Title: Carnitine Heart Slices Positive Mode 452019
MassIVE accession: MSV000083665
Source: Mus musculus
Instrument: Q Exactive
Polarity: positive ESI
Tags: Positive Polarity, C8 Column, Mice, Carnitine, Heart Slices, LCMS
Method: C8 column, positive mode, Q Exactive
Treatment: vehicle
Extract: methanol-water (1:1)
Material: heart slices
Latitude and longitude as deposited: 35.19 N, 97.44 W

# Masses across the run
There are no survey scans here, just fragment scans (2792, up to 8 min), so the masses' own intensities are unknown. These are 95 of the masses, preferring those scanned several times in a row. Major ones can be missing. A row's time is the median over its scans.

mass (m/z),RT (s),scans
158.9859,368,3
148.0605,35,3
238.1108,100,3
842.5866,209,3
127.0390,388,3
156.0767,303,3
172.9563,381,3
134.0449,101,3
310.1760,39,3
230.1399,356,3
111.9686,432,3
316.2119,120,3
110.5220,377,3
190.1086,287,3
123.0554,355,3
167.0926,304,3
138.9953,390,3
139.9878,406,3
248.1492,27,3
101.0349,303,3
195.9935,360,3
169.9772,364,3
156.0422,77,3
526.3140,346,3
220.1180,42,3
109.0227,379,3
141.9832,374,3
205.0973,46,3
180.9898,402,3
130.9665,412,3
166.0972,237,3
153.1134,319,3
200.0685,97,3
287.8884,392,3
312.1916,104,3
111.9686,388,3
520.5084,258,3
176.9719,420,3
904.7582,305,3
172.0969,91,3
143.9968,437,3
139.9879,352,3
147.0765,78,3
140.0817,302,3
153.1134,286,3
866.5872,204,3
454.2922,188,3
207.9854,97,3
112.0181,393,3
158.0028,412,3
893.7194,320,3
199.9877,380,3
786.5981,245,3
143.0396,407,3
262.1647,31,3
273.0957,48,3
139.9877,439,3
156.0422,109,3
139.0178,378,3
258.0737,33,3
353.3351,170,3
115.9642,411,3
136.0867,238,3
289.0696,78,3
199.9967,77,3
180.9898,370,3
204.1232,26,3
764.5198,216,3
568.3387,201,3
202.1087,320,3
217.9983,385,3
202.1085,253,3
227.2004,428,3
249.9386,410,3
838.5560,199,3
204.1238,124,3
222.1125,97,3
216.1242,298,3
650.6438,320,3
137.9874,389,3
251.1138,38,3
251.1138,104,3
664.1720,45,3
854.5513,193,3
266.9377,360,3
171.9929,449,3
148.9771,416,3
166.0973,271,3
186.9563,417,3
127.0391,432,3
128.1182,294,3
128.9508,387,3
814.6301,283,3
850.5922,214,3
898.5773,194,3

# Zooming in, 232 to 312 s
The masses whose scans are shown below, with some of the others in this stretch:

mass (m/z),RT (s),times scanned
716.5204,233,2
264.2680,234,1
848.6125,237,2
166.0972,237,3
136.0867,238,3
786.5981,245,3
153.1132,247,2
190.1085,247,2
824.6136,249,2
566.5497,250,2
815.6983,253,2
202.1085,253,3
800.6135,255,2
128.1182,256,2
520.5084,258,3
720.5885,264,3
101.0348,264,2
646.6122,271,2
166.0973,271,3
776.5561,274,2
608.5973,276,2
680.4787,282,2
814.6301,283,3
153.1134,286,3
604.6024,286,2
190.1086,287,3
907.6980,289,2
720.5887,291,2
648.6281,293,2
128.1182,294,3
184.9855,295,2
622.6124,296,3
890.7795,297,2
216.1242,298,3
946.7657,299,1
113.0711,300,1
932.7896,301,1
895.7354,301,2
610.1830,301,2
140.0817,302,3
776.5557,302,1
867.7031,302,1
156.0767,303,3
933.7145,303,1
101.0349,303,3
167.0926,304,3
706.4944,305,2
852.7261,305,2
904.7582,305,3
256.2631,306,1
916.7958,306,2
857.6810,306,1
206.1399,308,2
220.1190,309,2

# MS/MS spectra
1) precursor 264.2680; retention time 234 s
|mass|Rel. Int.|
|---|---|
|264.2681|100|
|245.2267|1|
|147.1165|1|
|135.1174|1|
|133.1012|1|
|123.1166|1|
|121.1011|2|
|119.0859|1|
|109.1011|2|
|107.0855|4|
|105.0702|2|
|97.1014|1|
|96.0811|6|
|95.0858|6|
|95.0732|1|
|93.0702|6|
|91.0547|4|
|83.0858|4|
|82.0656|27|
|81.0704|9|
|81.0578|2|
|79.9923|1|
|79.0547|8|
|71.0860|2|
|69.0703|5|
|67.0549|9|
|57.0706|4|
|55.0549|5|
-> Ion formula C18H34N+; adduct and structure open. May be an in-source fragment.
Annotated peaks: m/z 55.0549 C4H7+ | m/z 57.0706 C4H9+ | m/z 67.0549 C5H7+ | m/z 69.0703 C5H9+ | m/z 71.0860 C5H11+ | m/z 79.0547 C6H7+ | m/z 81.0704 C6H9+ | m/z 82.0656 C5H8N+ | m/z 83.0858 C6H11+ | m/z 91.0547 C7H7+ | m/z 93.0702 C7H9+ | m/z 95.0858 C7H11+ | m/z 96.0811 C6H10N+ | m/z 97.1014 C7H13+ | m/z 105.0702 C8H9+ | m/z 107.0855 C8H11+ | m/z 109.1011 C8H13+ | m/z 119.0859 C9H11+ | m/z 121.1011 C9H13+ | m/z 123.1166 C9H15+ | m/z 133.1012 C10H13+ | m/z 135.1174 C10H15+ | m/z 264.2681 precursor

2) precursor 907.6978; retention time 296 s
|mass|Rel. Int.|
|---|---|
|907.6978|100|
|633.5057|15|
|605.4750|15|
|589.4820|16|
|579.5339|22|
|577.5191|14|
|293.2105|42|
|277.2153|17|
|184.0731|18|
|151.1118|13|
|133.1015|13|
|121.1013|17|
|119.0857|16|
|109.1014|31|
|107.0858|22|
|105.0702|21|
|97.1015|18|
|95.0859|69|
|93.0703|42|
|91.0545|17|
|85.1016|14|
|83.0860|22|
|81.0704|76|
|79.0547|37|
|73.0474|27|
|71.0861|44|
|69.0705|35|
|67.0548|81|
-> Ion formula probably C55H96NaO8+.
Annotated peaks: m/z 67.0548 C5H7+ | m/z 69.0705 C5H9+ | m/z 71.0861 C5H11+ | m/z 79.0547 C6H7+ | m/z 81.0704 C6H9+ | m/z 83.0860 C6H11+ | m/z 85.1016 C6H13+ | m/z 91.0545 C7H7+ | m/z 93.0703 C7H9+ | m/z 95.0859 C7H11+ | m/z 97.1015 C7H13+ | m/z 105.0702 C8H9+ | m/z 107.0858 C8H11+ | m/z 109.1014 C8H13+ | m/z 119.0857 C9H11+ | m/z 121.1013 C9H13+ | m/z 133.1015 C10H13+ | m/z 151.1118 C10H15O+ | m/z 277.2153 C16H30NaO2+ | m/z 605.4750 C35H66NaO6+ | m/z 633.5057 C37H70NaO6+ | m/z 907.6978 precursor

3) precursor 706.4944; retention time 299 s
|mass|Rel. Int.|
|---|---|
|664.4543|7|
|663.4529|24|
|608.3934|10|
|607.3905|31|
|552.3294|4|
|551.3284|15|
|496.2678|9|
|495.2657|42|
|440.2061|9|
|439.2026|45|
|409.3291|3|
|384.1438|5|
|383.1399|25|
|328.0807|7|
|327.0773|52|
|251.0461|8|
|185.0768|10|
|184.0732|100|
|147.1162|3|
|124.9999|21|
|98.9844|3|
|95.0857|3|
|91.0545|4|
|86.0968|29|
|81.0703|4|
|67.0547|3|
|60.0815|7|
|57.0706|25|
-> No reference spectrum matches. Formula: undetermined. Small ions: 86.0968 C5H12N+, 60.0815 C3H10N+, 57.0706 C4H9+.

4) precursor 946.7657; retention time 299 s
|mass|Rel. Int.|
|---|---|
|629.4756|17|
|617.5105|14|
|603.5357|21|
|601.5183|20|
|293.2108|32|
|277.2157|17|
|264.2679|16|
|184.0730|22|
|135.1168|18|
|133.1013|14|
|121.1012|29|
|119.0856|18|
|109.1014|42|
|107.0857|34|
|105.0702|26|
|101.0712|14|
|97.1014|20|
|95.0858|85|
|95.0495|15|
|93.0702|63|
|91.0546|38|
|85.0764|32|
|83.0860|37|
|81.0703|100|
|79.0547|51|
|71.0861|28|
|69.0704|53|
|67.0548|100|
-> Ion formula probably C57H104NO9+. Another ion of the same compound would help confirm this.
Annotated peaks: m/z 67.0548 C5H7+ | m/z 69.0704 C5H9+ | m/z 71.0861 C5H11+ | m/z 79.0547 C6H7+ | m/z 81.0703 C6H9+ | m/z 83.0860 C6H11+ | m/z 91.0546 C7H7+ | m/z 93.0702 C7H9+ | m/z 95.0495 C6H7O+ | m/z 95.0858 C7H11+ | m/z 97.1014 C7H13+ | m/z 105.0702 C8H9+ | m/z 107.0857 C8H11+ | m/z 109.1014 C8H13+ | m/z 119.0856 C9H11+ | m/z 121.1012 C9H13+ | m/z 133.1013 C10H13+ | m/z 135.1168 C10H15+ | m/z 277.2157 C18H29O2+ | m/z 293.2108 C18H29O3+ | m/z 601.5183 C39H69O4+ | m/z 603.5357 C39H71O4+

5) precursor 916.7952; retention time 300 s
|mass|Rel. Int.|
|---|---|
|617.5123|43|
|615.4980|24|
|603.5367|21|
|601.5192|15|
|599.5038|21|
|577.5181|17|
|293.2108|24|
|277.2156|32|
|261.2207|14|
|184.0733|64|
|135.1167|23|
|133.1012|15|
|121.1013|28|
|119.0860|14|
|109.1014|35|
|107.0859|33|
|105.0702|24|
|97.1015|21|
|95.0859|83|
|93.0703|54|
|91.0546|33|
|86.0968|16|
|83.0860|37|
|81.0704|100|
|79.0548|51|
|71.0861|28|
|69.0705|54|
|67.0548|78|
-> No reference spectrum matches. Formula: undetermined. Small ions: 135.1167 C10H15+, 133.1012 C10H13+, 121.1013 C9H13+, 119.0860 C9H11+, 109.1014 C8H13+, 107.0859 C8H11+, 105.0702 C8H9+, 97.1015 C7H13+, 95.0859 C7H11+, 93.0703 C7H9+, 91.0546 C7H7+, 86.0968 C5H12N+, 83.0860 C6H11+, 81.0704 C6H9+, 79.0548 C6H7+, 71.0861 C5H11+, 69.0705 C5H9+, 67.0548 C5H7+. Commonly read as 91.0546 (benzyl or tropylium), though other structures fit.

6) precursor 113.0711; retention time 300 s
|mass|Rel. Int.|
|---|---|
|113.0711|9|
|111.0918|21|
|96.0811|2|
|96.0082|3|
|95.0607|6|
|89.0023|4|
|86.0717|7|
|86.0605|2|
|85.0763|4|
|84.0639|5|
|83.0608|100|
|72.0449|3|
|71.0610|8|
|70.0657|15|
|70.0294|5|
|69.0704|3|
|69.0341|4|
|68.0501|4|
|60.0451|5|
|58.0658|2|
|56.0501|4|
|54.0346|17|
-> Likely formula C5H8N2O ([M+H]+, ion C5H9N2O+).
Annotated peaks: m/z 54.0346 C3H4N+ | m/z 60.0451 C2H6NO+ | m/z 68.0501 C4H6N+ | m/z 69.0341 C4H5O+ | m/z 70.0294 C3H4NO+ | m/z 70.0657 C4H8N+ | m/z 71.0610 C3H7N2+ | m/z 83.0608 C4H7N2+ | m/z 85.0763 C4H9N2+ | m/z 95.0607 C5H7N2+ | m/z 113.0711 precursor

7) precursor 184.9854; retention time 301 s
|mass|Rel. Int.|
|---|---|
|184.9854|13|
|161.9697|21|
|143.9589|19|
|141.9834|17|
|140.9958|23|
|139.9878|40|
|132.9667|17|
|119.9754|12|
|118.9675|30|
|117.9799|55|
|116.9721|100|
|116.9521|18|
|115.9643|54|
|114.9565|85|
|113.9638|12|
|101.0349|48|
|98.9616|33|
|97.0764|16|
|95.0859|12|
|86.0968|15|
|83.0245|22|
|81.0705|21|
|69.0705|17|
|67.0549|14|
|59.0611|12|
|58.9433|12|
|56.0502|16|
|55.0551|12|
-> Reads as inorganic or metal-containing ion.

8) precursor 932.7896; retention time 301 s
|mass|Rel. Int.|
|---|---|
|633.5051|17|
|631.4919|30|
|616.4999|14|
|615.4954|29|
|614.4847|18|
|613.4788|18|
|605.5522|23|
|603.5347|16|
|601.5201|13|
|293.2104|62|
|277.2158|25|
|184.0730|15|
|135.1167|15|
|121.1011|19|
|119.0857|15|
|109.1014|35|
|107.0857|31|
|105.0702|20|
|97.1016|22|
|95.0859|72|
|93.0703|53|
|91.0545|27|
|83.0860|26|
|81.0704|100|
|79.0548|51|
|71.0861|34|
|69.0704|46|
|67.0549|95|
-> Ion formula probably C57H106NO8+.
Annotated peaks: m/z 67.0549 C5H7+ | m/z 69.0704 C5H9+ | m/z 71.0861 C5H11+ | m/z 79.0548 C6H7+ | m/z 81.0704 C6H9+ | m/z 83.0860 C6H11+ | m/z 91.0545 C7H7+ | m/z 93.0703 C7H9+ | m/z 95.0859 C7H11+ | m/z 97.1016 C7H13+ | m/z 105.0702 C8H9+ | m/z 107.0857 C8H11+ | m/z 109.1014 C8H13+ | m/z 119.0857 C9H11+ | m/z 121.1011 C9H13+ | m/z 135.1167 C10H15+ | m/z 277.2158 C18H29O2+ | m/z 293.2104 C18H29O3+ | m/z 601.5201 C39H69O4+ | m/z 603.5347 C39H71O4+ | m/z 605.5522 C39H73O4+ | m/z 631.4919 C39H67O6+

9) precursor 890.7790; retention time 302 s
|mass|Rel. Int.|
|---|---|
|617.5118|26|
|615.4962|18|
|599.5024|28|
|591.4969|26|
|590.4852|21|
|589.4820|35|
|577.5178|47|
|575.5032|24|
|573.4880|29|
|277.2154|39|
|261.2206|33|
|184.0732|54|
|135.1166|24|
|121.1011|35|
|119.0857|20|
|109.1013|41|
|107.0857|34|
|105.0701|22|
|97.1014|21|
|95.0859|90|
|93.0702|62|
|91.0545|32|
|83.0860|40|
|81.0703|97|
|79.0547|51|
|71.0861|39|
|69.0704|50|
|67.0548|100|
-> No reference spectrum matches. Formula: undetermined. Small ions: 135.1166 C10H15+, 121.1011 C9H13+, 119.0857 C9H11+, 109.1013 C8H13+, 107.0857 C8H11+, 105.0701 C8H9+, 97.1014 C7H13+, 95.0859 C7H11+, 93.0702 C7H9+, 91.0545 C7H7+, 83.0860 C6H11+, 81.0703 C6H9+, 79.0547 C6H7+, 71.0861 C5H11+, 69.0704 C5H9+, 67.0548 C5H7+. Commonly read as 91.0545 (benzyl or tropylium), though other structures fit.

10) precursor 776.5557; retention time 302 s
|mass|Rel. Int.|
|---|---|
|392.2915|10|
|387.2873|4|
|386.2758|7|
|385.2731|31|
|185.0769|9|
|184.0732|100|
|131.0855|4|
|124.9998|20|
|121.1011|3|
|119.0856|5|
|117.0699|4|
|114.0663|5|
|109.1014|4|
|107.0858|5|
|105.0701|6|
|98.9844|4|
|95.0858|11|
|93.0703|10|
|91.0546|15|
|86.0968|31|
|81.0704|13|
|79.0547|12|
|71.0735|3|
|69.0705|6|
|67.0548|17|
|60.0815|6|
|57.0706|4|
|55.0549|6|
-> Ion formula probably C45H79NO7P+. Class: Glycerophospholipids.
Annotated peaks: m/z 55.0549 C4H7+ | m/z 57.0706 C4H9+ | m/z 60.0815 C3H10N+ | m/z 67.0548 C5H7+ | m/z 69.0705 C5H9+ | m/z 79.0547 C6H7+ | m/z 81.0704 C6H9+ | m/z 86.0968 C5H12N+ | m/z 91.0546 C7H7+ | m/z 93.0703 C7H9+ | m/z 95.0858 C7H11+ | m/z 105.0701 C8H9+ | m/z 107.0858 C8H11+ | m/z 119.0856 C9H11+ | m/z 124.9998 C2H6O4P+ | m/z 392.2915 C20H43NO4P+

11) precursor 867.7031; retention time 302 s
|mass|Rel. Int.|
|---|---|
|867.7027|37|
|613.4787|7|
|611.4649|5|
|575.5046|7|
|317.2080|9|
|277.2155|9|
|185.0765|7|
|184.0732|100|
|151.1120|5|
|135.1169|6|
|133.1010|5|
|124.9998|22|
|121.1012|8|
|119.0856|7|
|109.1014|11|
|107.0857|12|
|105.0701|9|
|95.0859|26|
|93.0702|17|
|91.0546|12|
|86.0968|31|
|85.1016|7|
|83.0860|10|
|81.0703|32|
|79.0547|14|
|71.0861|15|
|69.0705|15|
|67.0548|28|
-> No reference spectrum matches. Formula: undetermined. Small ions: 135.1169 C10H15+, 133.1010 C10H13+, 121.1012 C9H13+, 119.0856 C9H11+, 109.1014 C8H13+, 107.0857 C8H11+, 105.0701 C8H9+, 95.0859 C7H11+, 93.0702 C7H9+, 91.0546 C7H7+, 86.0968 C5H12N+, 85.1016 C6H13+, 83.0860 C6H11+, 81.0703 C6H9+, 79.0547 C6H7+, 71.0861 C5H11+, 69.0705 C5H9+, 67.0548 C5H7+.

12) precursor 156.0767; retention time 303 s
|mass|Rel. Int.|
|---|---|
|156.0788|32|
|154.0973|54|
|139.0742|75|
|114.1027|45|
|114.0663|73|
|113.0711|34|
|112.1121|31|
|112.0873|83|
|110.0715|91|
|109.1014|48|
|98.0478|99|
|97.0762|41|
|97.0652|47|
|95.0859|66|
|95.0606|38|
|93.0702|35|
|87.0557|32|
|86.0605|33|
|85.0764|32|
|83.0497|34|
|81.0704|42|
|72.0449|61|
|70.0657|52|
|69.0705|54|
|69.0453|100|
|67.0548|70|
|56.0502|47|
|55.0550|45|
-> Likely formula C6H9N3O2 ([M+H]+, ion C6H10N3O2+).
Annotated peaks: m/z 55.0550 C4H7+ | m/z 56.0502 C3H6N+ | m/z 67.0548 C5H7+ | m/z 69.0453 C3H5N2+ | m/z 69.0705 C5H9+ | m/z 70.0657 C4H8N+ | m/z 72.0449 C3H6NO+ | m/z 83.0497 C5H7O+ | m/z 85.0764 C4H9N2+ | m/z 86.0605 C4H8NO+ | m/z 87.0557 C3H7N2O+ | m/z 95.0606 C5H7N2+ | m/z 97.0762 C5H9N2+ | m/z 110.0715 C5H8N3+ | m/z 112.0873 C5H10N3+ | m/z 113.0711 C5H9N2O+ | m/z 114.0663 C4H8N3O+ | m/z 139.0742 C6H9N3O+• | m/z 156.0788 precursor

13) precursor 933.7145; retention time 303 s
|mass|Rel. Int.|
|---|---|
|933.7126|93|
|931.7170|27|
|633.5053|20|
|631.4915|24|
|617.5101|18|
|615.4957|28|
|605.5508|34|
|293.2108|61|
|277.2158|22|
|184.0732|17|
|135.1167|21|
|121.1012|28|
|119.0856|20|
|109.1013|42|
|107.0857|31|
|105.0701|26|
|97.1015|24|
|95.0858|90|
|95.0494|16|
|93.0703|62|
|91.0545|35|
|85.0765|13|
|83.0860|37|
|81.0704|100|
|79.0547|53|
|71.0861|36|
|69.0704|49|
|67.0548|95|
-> Ion formula probably C57H98NaO8+.
Annotated peaks: m/z 67.0548 C5H7+ | m/z 69.0704 C5H9+ | m/z 71.0861 C5H11+ | m/z 79.0547 C6H7+ | m/z 81.0704 C6H9+ | m/z 83.0860 C6H11+ | m/z 91.0545 C7H7+ | m/z 93.0703 C7H9+ | m/z 95.0494 C6H7O+ | m/z 95.0858 C7H11+ | m/z 97.1015 C7H13+ | m/z 105.0701 C8H9+ | m/z 107.0857 C8H11+ | m/z 109.1013 C8H13+ | m/z 119.0856 C9H11+ | m/z 121.1012 C9H13+ | m/z 135.1167 C10H15+ | m/z 615.4957 C37H68NaO5+ | m/z 617.5101 C37H70NaO5+ | m/z 631.4915 C37H68NaO6+ | m/z 633.5053 C37H70NaO6+ | m/z 933.7126 precursor

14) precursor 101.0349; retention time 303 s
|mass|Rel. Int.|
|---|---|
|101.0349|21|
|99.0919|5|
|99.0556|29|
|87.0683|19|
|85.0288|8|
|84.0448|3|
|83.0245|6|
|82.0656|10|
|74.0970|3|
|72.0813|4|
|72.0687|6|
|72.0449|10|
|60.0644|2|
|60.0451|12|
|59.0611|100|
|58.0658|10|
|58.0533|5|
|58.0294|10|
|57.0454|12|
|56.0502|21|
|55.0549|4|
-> Likely formula C3H4N2O2 ([M+H]+, ion C3H5N2O2+). Much of the strong signal is not assigned to this ion.

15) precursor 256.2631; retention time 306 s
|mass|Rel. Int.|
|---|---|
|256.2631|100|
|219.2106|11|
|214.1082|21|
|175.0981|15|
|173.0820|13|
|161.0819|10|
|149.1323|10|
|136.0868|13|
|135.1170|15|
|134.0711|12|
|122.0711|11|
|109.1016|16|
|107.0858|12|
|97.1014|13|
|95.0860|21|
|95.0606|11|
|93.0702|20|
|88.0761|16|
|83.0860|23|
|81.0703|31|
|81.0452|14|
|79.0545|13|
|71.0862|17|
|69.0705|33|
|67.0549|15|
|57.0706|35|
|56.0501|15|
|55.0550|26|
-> Ion formula probably C16H34NO+.
Annotated peaks: m/z 55.0550 C4H7+ | m/z 56.0501 C3H6N+ | m/z 57.0706 C4H9+ | m/z 67.0549 C5H7+ | m/z 69.0705 C5H9+ | m/z 71.0862 C5H11+ | m/z 79.0545 C6H7+ | m/z 81.0703 C6H9+ | m/z 83.0860 C6H11+ | m/z 88.0761 C4H10NO+ | m/z 93.0702 C7H9+ | m/z 95.0860 C7H11+ | m/z 97.1014 C7H13+ | m/z 107.0858 C8H11+ | m/z 109.1016 C8H13+ | m/z 135.1170 C10H15+ | m/z 256.2631 precursor

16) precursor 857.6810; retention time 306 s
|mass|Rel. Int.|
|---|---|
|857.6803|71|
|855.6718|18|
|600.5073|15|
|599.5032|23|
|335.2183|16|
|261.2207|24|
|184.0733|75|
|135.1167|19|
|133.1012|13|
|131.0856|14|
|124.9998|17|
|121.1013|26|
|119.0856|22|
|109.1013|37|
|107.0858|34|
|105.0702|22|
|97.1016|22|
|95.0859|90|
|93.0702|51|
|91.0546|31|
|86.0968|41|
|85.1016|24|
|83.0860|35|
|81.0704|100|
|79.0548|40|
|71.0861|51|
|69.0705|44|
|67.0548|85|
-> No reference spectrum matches. Formula: undetermined. Small ions: 135.1167 C10H15+, 133.1012 C10H13+, 131.0856 C10H11+, 121.1013 C9H13+, 119.0856 C9H11+, 109.1013 C8H13+, 107.0858 C8H11+, 105.0702 C8H9+, 97.1016 C7H13+, 95.0859 C7H11+, 93.0702 C7H9+, 91.0546 C7H7+, 86.0968 C5H12N+, 85.1016 C6H13+, 83.0860 C6H11+, 81.0704 C6H9+, 79.0548 C6H7+, 71.0861 C5H11+, 69.0705 C5H9+, 67.0548 C5H7+. Commonly read as 91.0546 (benzyl or tropylium), though other structures fit.

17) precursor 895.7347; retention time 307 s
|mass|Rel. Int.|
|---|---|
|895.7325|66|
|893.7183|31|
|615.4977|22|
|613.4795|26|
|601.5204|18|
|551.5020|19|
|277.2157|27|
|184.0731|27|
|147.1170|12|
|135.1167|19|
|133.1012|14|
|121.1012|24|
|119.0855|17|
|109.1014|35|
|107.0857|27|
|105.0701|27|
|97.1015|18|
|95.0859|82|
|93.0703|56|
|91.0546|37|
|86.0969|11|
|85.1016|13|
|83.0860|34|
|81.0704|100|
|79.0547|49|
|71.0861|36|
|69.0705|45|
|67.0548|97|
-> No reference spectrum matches. Formula: undetermined. Small ions: 147.1170 C11H15+, 135.1167 C10H15+, 133.1012 C10H13+, 121.1012 C9H13+, 119.0855 C9H11+, 109.1014 C8H13+, 107.0857 C8H11+, 105.0701 C8H9+, 97.1015 C7H13+, 95.0859 C7H11+, 93.0703 C7H9+, 91.0546 C7H7+, 86.0969 C5H12N+, 85.1016 C6H13+, 83.0860 C6H11+, 81.0704 C6H9+, 79.0547 C6H7+, 71.0861 C5H11+, 69.0705 C5H9+, 67.0548 C5H7+. Commonly read as 91.0546 (benzyl or tropylium), though other structures fit.

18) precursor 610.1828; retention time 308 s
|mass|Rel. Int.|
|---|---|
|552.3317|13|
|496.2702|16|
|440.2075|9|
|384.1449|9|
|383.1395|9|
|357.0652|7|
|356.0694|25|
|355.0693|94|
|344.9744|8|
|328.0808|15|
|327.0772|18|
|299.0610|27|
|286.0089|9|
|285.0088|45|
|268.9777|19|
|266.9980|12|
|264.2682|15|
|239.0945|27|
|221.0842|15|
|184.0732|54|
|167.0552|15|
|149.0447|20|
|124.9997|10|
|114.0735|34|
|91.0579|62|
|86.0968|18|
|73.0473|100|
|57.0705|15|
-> Reads as siloxane background ion. This scan alone may not settle the call.

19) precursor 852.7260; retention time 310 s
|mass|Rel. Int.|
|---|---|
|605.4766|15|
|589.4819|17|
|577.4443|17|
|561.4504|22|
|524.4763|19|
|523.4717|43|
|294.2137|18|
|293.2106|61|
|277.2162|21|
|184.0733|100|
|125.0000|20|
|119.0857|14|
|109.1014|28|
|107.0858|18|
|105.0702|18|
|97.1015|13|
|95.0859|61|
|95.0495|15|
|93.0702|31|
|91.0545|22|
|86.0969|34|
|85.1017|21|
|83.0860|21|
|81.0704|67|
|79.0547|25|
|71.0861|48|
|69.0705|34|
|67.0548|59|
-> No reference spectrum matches. Formula: undetermined. Small ions: 119.0857 C9H11+, 109.1014 C8H13+, 107.0858 C8H11+, 105.0702 C8H9+, 97.1015 C7H13+, 95.0859 C7H11+, 95.0495 C6H7O+, 93.0702 C7H9+, 91.0545 C7H7+, 86.0969 C5H12N+, 85.1017 C6H13+, 83.0860 C6H11+, 81.0704 C6H9+, 79.0547 C6H7+, 71.0861 C5H11+, 69.0705 C5H9+, 67.0548 C5H7+. Commonly read as 91.0545 (benzyl or tropylium), though other structures fit.

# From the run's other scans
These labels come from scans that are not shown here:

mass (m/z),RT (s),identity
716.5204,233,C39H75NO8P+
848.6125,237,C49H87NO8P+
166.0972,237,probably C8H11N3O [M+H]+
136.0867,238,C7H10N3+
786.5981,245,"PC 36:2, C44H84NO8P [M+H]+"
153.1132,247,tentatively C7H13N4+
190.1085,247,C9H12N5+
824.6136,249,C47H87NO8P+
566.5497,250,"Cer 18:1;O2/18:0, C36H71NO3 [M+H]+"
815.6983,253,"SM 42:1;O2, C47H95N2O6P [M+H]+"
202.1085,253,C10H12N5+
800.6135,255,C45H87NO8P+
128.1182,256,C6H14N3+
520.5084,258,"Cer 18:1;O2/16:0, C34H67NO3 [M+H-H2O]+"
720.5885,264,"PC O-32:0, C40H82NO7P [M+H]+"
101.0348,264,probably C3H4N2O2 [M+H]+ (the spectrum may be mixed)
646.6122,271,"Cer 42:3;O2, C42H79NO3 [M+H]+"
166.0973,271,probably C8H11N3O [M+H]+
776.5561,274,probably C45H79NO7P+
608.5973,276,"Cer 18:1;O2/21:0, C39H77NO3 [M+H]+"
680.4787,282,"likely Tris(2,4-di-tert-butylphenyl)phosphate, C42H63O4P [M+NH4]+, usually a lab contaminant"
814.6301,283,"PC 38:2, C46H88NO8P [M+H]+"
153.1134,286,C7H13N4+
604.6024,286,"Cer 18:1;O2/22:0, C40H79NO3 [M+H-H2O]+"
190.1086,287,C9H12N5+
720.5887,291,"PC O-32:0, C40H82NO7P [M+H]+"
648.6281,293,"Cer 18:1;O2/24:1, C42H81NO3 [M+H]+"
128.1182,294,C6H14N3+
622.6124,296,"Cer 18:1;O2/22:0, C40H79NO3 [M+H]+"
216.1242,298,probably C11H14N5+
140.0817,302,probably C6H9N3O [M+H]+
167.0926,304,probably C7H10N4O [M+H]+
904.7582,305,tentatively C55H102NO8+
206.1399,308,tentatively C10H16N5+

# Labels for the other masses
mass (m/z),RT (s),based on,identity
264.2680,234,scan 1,C18H34N+
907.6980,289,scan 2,tentatively C55H96NaO8+
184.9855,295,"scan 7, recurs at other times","probably an inorganic or metal-containing ion (perhaps background, or a peak's tail)"
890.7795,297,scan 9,unknown
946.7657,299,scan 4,tentatively C57H104NO9+
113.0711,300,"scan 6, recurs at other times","probably C5H8N2O [M+H]+ (perhaps background, or a peak's tail)"
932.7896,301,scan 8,tentatively C57H106NO8+
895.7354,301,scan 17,unknown
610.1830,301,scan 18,probably a siloxane background ion
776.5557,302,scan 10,tentatively C45H79NO7P+
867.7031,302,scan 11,unknown
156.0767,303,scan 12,probably C6H9N3O2 [M+H]+
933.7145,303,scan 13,tentatively C57H98NaO8+
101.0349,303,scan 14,probably C3H4N2O2 [M+H]+ (the spectrum may be mixed)
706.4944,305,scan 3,unknown
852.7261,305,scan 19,unknown
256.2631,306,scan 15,tentatively C16H34NO+
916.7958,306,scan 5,unknown
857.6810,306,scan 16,unknown
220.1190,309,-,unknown